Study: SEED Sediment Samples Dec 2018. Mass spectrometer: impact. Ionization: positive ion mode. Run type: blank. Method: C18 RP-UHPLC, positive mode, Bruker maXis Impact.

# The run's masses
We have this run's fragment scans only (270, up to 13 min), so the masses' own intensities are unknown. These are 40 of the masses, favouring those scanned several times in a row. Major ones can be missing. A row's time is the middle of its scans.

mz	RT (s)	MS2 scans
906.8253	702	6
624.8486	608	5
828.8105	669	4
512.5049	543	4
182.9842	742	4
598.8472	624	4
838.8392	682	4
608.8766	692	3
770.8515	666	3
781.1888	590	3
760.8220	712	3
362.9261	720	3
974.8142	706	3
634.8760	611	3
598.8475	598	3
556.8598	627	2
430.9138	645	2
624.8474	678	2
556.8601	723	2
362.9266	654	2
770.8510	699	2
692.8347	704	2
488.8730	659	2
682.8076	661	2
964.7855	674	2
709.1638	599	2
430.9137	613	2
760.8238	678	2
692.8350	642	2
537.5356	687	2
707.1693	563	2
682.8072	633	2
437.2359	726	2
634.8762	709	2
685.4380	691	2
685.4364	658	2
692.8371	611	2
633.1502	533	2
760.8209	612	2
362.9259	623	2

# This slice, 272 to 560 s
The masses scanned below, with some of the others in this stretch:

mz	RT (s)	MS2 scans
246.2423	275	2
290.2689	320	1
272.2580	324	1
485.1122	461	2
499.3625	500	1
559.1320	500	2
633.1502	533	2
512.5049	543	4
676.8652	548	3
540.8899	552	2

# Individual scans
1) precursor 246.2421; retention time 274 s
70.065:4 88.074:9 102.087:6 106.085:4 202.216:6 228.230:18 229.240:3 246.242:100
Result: The ion is C14H32NO2+. This scan alone may not settle the call.

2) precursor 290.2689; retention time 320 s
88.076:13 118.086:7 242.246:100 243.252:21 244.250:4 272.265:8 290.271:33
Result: The ion is C16H36NO3+. This scan alone may not settle the call.

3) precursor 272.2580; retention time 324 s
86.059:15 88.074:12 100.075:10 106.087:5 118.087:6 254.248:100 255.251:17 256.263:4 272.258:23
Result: Ion formula probably C16H34NO2+. This scan alone may not settle the call.
Peaks:
m/z 272.258 precursor
m/z 254.248 C16H32NO+ loss of H2O
m/z 118.087 C5H12NO2+
m/z 106.087 C4H12NO2+
m/z 100.075 C5H10NO+

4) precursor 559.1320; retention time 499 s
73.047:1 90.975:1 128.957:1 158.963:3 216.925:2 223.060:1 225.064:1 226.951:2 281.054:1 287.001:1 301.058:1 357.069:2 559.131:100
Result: Likely siloxane background ion. This scan alone may not settle the call.

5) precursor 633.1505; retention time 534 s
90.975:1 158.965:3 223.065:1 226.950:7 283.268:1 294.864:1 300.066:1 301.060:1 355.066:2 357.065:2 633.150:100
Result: Ion formula probably C33H31Cl2N4O3S+. This scan alone may not settle the call.
Ranked candidates for C33H30Cl2N4O3S [M+H]+:
Cc1cc(C)c(C2C(C#N)=C(N)N(c3ccc(Cl)c([N+](=O)[O-])c3)C3=C2C(=O)CC(C)(C)C3)cc1CSc1ccc(Cl)cc1 0.07
Cc1cc(CSc2ccc(Cl)cc2)c(C)c(C2C(C#N)=C(N)N(c3cc([N+](=O)[O-])ccc3Cl)C3=C2C(=O)CC(C)(C)C3)c1 0.04
Cc1cc(C)c(C2C(C#N)=C(N)N(c3cc([N+](=O)[O-])ccc3Cl)C3=C2C(=O)CC(C)(C)C3)cc1CSc1ccc(Cl)cc1 0.03
Cc1cc(C)c(C2C(C#N)=C(N)N(c3ccc(Cl)cc3[N+](=O)[O-])C3=C2C(=O)CC(C)(C)C3)cc1CSc1ccc(Cl)cc1 0.03
something else 0.83

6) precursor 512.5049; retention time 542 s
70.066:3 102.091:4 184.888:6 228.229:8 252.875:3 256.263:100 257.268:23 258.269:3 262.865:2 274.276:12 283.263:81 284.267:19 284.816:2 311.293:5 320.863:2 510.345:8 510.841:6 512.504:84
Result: The ion is C32H66NO3+. This scan alone may not settle the call.
Peaks:
m/z 512.504 precursor
m/z 283.263 C18H35O2+
m/z 256.263 C16H34NO+
m/z 102.091 C5H12NO+

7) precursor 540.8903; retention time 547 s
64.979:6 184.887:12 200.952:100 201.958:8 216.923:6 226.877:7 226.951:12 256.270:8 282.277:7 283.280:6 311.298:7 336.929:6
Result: Likely inorganic or metal-containing ion.

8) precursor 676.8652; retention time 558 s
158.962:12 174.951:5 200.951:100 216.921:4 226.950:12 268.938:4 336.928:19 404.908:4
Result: Likely inorganic or metal-containing ion.

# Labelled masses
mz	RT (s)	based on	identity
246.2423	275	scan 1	probably C14H32NO2+
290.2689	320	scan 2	probably C16H36NO3+
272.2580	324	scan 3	tentatively C16H34NO2+
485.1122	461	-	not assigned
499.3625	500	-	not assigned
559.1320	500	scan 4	probably a siloxane background ion
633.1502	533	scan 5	tentatively C33H31Cl2N4O3S+
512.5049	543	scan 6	probably C32H66NO3+
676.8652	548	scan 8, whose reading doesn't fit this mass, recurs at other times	not assigned (perhaps background, or a peak's tail)
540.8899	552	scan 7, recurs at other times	probably an inorganic or metal-containing ion (perhaps background, or a peak's tail)